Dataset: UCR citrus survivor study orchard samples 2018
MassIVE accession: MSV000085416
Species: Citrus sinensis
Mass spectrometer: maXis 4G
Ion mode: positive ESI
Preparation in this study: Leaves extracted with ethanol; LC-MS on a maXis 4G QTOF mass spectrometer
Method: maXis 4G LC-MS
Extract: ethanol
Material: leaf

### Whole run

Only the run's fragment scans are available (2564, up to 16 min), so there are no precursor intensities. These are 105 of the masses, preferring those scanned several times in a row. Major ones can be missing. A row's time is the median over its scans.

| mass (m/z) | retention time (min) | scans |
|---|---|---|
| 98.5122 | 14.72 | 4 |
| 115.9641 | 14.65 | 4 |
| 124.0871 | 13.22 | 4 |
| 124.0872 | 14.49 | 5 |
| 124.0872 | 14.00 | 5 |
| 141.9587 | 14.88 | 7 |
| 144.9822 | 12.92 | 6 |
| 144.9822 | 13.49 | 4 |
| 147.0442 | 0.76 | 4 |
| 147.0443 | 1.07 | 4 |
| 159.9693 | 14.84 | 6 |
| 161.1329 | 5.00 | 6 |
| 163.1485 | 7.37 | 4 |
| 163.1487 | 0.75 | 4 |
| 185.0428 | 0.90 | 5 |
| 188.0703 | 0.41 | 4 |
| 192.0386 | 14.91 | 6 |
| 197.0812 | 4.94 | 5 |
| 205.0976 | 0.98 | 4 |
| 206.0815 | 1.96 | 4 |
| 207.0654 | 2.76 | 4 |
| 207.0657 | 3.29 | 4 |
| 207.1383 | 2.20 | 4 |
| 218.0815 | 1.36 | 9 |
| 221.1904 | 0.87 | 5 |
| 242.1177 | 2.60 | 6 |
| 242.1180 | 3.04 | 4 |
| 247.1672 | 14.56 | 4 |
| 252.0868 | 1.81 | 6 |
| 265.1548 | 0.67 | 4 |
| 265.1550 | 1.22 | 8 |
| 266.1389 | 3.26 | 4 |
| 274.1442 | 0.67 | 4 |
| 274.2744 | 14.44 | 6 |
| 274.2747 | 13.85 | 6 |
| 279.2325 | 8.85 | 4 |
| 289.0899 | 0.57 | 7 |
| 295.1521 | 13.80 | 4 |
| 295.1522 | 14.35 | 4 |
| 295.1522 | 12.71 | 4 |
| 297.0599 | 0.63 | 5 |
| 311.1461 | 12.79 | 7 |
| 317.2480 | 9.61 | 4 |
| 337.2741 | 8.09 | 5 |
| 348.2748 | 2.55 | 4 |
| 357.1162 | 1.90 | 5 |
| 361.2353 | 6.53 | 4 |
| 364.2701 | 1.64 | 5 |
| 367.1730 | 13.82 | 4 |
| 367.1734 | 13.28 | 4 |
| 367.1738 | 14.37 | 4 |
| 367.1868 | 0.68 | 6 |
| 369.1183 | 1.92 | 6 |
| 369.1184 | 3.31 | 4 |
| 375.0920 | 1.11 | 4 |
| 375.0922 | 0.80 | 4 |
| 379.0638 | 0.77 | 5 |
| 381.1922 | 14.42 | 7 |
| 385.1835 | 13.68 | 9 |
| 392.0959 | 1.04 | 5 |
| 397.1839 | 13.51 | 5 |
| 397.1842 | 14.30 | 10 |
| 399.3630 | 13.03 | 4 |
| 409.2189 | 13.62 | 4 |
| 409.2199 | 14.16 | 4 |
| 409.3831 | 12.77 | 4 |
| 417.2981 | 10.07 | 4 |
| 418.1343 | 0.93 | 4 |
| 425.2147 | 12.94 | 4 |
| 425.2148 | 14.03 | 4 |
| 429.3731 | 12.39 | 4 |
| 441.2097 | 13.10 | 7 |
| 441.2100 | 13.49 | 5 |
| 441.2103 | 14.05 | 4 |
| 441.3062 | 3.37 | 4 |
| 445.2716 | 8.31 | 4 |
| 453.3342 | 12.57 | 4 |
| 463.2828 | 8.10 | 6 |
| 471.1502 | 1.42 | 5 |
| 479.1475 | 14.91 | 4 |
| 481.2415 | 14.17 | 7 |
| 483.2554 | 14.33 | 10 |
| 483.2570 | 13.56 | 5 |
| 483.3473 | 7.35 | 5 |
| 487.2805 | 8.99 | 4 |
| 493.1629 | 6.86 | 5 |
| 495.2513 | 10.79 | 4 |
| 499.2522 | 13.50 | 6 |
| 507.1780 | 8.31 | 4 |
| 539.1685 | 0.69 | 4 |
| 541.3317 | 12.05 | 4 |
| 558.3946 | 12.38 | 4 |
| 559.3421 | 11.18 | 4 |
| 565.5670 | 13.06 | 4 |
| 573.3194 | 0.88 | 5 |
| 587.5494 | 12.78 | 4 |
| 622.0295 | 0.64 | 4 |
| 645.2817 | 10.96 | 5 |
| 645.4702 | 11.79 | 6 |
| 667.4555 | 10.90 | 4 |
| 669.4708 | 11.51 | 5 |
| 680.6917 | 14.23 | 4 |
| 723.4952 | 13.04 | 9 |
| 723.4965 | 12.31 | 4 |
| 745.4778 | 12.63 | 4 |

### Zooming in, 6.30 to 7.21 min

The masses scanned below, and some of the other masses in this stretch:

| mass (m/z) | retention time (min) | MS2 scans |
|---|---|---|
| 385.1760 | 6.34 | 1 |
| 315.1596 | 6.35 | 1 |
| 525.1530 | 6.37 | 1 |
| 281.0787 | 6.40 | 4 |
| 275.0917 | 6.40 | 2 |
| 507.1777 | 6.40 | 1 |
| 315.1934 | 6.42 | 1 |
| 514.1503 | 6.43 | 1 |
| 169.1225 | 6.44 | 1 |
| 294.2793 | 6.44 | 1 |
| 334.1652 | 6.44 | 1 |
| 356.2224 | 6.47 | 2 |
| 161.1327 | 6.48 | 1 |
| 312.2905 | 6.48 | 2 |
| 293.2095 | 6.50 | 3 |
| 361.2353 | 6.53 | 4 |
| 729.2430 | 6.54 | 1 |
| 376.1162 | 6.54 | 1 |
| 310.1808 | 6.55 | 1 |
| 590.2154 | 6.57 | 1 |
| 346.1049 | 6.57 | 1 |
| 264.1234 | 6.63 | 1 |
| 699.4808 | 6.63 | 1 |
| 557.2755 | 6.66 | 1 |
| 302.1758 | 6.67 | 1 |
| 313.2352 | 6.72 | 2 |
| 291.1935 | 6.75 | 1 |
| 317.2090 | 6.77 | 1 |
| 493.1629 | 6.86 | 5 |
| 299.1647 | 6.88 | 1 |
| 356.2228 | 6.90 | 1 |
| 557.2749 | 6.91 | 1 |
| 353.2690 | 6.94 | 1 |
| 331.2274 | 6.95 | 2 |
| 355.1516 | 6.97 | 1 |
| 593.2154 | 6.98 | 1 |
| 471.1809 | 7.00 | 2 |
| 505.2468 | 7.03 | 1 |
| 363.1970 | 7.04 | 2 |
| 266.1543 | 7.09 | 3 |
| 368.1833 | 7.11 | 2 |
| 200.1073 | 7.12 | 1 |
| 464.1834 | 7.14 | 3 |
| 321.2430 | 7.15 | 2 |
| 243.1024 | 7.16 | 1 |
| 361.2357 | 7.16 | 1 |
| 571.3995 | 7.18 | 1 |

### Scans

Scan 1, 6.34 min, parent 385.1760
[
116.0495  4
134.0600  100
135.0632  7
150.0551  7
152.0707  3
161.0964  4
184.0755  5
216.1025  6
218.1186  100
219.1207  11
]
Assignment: Ion C21H25N2O5+, likely [M+H]+ of C21H24N2O5; structure open. Confidence 0.87.
Fragment ions: 116.0495 C8H6N+; 134.0600 C8H8NO+; 150.0551 C8H8NO2+; 184.0755 C12H10NO+; 216.1025 C13H14NO2+; 218.1186 C13H16NO2+

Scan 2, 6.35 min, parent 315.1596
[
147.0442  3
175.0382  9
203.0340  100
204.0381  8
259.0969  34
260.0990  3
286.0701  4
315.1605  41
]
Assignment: Ion C19H23O4+, likely [M+H]+ of C19H22O4; structure open. Confidence 0.98.
Structure candidates for C19H22O4 [M+H]+, most likely first: 0.23 Eriosemation, CC(C)=CCc1c(O)c(CC=C(C)C)c2occc(=O)c2c1O; 0.77 other
Fragment ions: 175.0382 C10H7O3+; 203.0340 C11H7O4+; 259.0969 C15H15O4+; 315.1605 precursor

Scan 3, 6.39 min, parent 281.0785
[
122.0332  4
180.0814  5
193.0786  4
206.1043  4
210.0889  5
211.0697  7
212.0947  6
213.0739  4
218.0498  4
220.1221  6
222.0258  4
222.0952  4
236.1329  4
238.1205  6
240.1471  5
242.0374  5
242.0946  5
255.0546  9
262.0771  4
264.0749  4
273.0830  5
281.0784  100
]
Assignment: Ion formula probably C15H14NaO4+. This scan alone may not settle the call.

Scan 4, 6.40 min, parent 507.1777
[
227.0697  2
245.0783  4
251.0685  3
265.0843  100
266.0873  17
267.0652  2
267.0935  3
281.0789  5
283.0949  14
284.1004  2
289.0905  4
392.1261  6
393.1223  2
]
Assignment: Ion formula probably C30H28NaO6+. Confidence 0.64.
Fragment ions: 265.0843 C15H14NaO3+; 281.0789 C15H14NaO4+; 283.0949 C15H16NaO4+

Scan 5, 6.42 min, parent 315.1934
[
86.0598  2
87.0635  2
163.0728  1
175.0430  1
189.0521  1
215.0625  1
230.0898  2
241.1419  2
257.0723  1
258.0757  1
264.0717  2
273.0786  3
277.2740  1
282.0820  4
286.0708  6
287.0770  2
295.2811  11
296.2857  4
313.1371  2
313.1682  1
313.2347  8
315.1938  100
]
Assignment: Ion formula probably C18H28NaO3+. This ion alone may not settle the call.

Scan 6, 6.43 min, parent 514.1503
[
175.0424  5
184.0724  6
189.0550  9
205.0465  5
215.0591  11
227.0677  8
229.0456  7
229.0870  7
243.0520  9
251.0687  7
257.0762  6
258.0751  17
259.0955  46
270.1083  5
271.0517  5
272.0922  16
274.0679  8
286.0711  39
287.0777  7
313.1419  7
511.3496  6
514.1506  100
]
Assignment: Ion formula probably C29H24NO8+. This scan alone may not settle the call.

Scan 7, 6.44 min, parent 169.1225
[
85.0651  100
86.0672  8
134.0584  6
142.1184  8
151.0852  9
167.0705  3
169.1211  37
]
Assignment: The ion is C10H17O2+. This scan alone may not settle the call. Confidence 0.97.
Fragment ions: 85.0651 C5H9O+; 169.1211 precursor

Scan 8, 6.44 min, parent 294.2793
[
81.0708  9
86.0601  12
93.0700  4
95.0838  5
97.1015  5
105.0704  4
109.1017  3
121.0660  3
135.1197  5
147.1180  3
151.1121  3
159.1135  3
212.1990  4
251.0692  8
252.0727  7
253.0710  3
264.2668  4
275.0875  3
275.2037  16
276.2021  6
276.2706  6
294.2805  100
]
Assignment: Ion formula probably C19H36NO+.

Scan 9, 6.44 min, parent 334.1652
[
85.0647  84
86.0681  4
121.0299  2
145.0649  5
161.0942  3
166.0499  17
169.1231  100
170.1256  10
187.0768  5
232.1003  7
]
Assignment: Ion C18H24NO5+, likely [M+H]+ of C18H23NO5; structure open. Confidence 0.78. Likely class: Benzene and substituted derivatives.
Fragment ions: 85.0647 C5H9O+; 145.0649 C10H9O+; 166.0499 C8H8NO3+; 169.1231 C10H17O2+

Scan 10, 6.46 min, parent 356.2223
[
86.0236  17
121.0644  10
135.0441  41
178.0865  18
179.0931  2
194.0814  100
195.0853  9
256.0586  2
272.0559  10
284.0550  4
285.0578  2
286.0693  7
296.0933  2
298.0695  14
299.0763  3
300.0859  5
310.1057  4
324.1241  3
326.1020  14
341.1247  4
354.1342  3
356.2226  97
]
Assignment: Ion formula probably C22H30NO3+. Confidence 0.75.
Fragment ions: 86.0236 C3H4NO2+; 121.0644 C8H9O+; 135.0441 C8H7O2+; 178.0865 C10H12NO2+; 194.0814 C10H12NO3+; 356.2226 precursor

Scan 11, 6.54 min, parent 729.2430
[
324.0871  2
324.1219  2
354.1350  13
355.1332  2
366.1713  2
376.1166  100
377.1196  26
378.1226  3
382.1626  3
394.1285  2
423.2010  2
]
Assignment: The ion is C40H38N2NaO10+. Confidence 0.92.
Fragment ions: 354.1350 C20H20NO5+; 376.1166 C20H19NNaO5+

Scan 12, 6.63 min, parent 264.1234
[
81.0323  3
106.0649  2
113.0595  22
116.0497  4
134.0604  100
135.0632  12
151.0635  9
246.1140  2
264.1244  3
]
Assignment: Ion C14H18NO4+, likely [M+H]+ of C14H17NO4; structure open. Confidence 0.99. Likely class: Benzene and substituted derivatives.
Fragment ions: 113.0595 C6H9O2+; 116.0497 C8H6N+; 134.0604 C8H8NO+; 264.1244 precursor

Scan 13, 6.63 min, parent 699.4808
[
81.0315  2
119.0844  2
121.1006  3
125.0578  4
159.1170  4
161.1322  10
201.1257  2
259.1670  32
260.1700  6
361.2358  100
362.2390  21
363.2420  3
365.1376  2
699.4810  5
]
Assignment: Ion formula probably C40H68NaO8+. Confidence 0.85.
Fragment ions: 161.1322 C12H17+; 259.1670 C15H24NaO2+; 361.2358 C20H34NaO4+; 699.4810 precursor

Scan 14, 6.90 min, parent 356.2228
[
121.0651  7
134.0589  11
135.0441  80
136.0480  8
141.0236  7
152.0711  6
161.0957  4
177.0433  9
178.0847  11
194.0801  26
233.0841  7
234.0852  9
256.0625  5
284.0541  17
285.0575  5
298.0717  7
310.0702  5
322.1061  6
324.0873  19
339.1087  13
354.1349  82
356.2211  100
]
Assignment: By mass alone: 152.0711 C8H10NO2+, 121.0651 C8H9O+.

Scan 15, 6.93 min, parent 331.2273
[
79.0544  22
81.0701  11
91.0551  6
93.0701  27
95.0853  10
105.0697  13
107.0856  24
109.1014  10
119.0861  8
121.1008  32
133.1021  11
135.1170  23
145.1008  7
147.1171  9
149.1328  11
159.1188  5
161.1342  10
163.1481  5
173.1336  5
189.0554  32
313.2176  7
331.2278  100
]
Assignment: The ion is C21H31O3+. Confidence 1.00.
Fragment ions: 79.0544 C6H7+; 81.0701 C6H9+; 91.0551 C7H7+; 93.0701 C7H9+; 95.0853 C7H11+; 105.0697 C8H9+; 107.0856 C8H11+; 109.1014 C8H13+; 119.0861 C9H11+; 121.1008 C9H13+; 133.1021 C10H13+; 135.1170 C10H15+; 145.1008 C11H13+; 147.1171 C11H15+; 149.1328 C11H17+; 163.1481 C12H19+; 173.1336 C13H17+; 189.0554 C11H9O3+; 313.2176 C21H29O2+; 331.2278 precursor

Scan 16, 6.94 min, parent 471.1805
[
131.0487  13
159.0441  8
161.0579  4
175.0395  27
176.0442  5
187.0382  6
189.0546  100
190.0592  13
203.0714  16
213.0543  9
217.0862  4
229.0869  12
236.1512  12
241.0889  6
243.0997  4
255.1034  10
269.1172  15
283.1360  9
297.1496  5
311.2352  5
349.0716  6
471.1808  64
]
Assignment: Ion C29H27O6+, likely [M+H]+ of C29H26O6; structure open. Confidence 0.91. Likely class: Coumarins and derivatives.
Fragment ions: 131.0487 C9H7O+; 159.0441 C10H7O2+; 175.0395 C10H7O3+; 187.0382 C11H7O3+; 189.0546 C11H9O3+; 203.0714 C12H11O3+; 213.0543 C13H9O3+; 217.0862 C13H13O3+; 229.0869 C14H13O3+; 269.1172 C17H17O3+; 297.1496 C19H21O3+; 349.0716 C20H13O6+; 471.1808 precursor

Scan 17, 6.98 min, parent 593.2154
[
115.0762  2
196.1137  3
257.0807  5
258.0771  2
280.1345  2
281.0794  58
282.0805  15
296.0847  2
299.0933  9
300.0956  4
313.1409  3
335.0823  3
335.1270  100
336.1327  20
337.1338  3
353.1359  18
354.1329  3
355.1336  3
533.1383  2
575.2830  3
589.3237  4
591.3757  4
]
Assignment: Ion C34H34NaO8+, likely [M+Na]+ of C34H34O8; structure open. Confidence 0.92. Likely class: Coumarins and derivatives.
Fragment ions: 257.0807 C15H13O4+; 281.0794 C15H14NaO4+; 335.1270 C21H19O4+; 353.1359 C19H22NaO5+

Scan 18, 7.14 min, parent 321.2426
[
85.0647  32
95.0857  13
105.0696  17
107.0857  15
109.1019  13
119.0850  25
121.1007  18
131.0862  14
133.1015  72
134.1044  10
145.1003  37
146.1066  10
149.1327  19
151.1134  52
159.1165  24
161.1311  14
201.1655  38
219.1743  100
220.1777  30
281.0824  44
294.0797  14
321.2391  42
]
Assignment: Ion C20H33O3+, likely [M+H]+ of C20H32O3; structure open. Confidence 0.71.
Fragment ions: 85.0647 C5H9O+; 95.0857 C7H11+; 105.0696 C8H9+; 107.0857 C8H11+; 109.1019 C8H13+; 119.0850 C9H11+; 121.1007 C9H13+; 131.0862 C10H11+; 133.1015 C10H13+; 145.1003 C11H13+; 149.1327 C11H17+; 159.1165 C12H15+; 219.1743 C15H23O+; 321.2391 precursor

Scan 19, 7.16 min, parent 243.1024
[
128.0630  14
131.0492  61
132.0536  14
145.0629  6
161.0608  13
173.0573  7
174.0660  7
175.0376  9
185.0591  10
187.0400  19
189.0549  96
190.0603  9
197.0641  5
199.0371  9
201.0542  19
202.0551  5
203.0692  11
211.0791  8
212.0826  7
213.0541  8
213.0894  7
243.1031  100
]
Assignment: The ion is C15H15O3+. This scan alone may not settle the call. Confidence 0.98.
Structure candidates for C15H16O4 [M+H-H2O]+, most likely first: 0.28 Auraptenol, C=C(C)C(O)Cc1c(OC)ccc2ccc(=O)oc12; 0.03 Micromarin F, COc1ccc2ccc(=O)oc2c1CC=C(C)CO; 0.69 other
Fragment ions: 128.0630 C10H8+•; 131.0492 C9H7O+; 161.0608 C10H9O2+; 185.0591 C12H9O2+; 187.0400 C11H7O3+; 189.0549 C11H9O3+; 201.0542 C12H9O3+; 213.0541 C13H9O3+; 243.1031 precursor

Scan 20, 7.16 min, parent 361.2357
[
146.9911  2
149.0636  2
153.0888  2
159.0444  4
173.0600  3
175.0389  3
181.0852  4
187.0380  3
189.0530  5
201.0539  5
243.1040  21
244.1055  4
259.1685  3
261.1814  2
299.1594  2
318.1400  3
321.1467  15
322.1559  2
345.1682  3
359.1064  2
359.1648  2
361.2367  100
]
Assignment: Ion formula probably C20H34NaO4+. This scan alone may not settle the call.

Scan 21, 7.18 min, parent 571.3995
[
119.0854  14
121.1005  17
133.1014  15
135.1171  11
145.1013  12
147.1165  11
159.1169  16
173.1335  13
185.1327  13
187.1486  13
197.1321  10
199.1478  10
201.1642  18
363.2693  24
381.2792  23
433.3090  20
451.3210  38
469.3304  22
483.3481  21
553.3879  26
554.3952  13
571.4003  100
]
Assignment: The ion is C35H55O6+. Confidence 0.99.
Fragment ions: 119.0854 C9H11+; 121.1005 C9H13+; 133.1014 C10H13+; 135.1171 C10H15+; 145.1013 C11H13+; 147.1165 C11H15+; 159.1169 C12H15+; 173.1335 C13H17+; 185.1327 C14H17+; 187.1486 C14H19+; 197.1321 C15H17+; 199.1478 C15H19+; 201.1642 C15H21+; 363.2693 C26H35O+; 381.2792 C26H37O2+; 451.3210 C30H43O3+; 469.3304 C30H45O4+; 483.3481 C31H47O4+; 553.3879 C35H53O5+; 554.3952 C35H54O5+•; 571.4003 precursor

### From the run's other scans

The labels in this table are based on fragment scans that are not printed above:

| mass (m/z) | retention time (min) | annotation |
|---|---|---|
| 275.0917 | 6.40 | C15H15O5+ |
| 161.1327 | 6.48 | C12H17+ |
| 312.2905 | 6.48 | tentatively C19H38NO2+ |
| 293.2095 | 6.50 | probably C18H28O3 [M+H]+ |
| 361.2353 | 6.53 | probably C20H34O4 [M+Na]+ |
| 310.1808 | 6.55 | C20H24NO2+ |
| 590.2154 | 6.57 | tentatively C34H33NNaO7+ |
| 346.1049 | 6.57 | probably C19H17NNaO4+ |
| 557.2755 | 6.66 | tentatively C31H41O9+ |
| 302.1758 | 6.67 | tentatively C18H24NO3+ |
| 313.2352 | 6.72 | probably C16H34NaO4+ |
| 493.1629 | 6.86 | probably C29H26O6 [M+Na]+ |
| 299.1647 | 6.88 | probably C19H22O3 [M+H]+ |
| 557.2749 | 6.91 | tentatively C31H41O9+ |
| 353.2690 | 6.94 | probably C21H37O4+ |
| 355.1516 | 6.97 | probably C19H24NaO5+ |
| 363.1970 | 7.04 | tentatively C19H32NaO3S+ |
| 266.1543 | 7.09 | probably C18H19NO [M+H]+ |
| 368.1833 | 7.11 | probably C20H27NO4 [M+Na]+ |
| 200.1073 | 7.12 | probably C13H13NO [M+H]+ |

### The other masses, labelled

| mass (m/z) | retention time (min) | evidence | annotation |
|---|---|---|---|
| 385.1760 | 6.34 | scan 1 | probably C21H24N2O5 [M+H]+ |
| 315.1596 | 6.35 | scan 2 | probably C19H22O4 [M+H]+ |
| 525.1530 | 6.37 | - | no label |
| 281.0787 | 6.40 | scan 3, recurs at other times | tentatively C15H14NaO4+ (perhaps background, or a peak's tail) |
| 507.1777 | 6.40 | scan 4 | tentatively C30H28NaO6+ |
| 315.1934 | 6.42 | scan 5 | tentatively C18H28NaO3+ |
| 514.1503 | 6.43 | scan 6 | tentatively C29H24NO8+ |
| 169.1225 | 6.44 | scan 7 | probably C10H17O2+ |
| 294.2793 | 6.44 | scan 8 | tentatively C19H36NO+ |
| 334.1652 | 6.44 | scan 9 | probably C18H23NO5 [M+H]+ |
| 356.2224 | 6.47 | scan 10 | tentatively C22H30NO3+ |
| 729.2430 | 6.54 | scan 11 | C40H38N2NaO10+ |
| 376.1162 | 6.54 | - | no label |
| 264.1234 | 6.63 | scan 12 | probably C14H17NO4 [M+H]+ |
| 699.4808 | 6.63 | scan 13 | tentatively C40H68NaO8+ |
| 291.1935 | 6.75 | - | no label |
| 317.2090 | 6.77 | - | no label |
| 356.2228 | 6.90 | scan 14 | no label |
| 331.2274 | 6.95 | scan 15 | C21H31O3+ |
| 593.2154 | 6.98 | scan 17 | probably C34H34O8 [M+Na]+ |
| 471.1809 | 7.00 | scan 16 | probably C29H26O6 [M+H]+ |
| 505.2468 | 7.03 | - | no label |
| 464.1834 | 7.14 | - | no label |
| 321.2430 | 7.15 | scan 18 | probably C20H32O3 [M+H]+ |
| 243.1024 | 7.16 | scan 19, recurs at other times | probably C15H15O3+ (perhaps background, or a peak's tail) |
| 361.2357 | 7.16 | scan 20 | tentatively C20H34NaO4+ |
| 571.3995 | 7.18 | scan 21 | C35H55O6+ |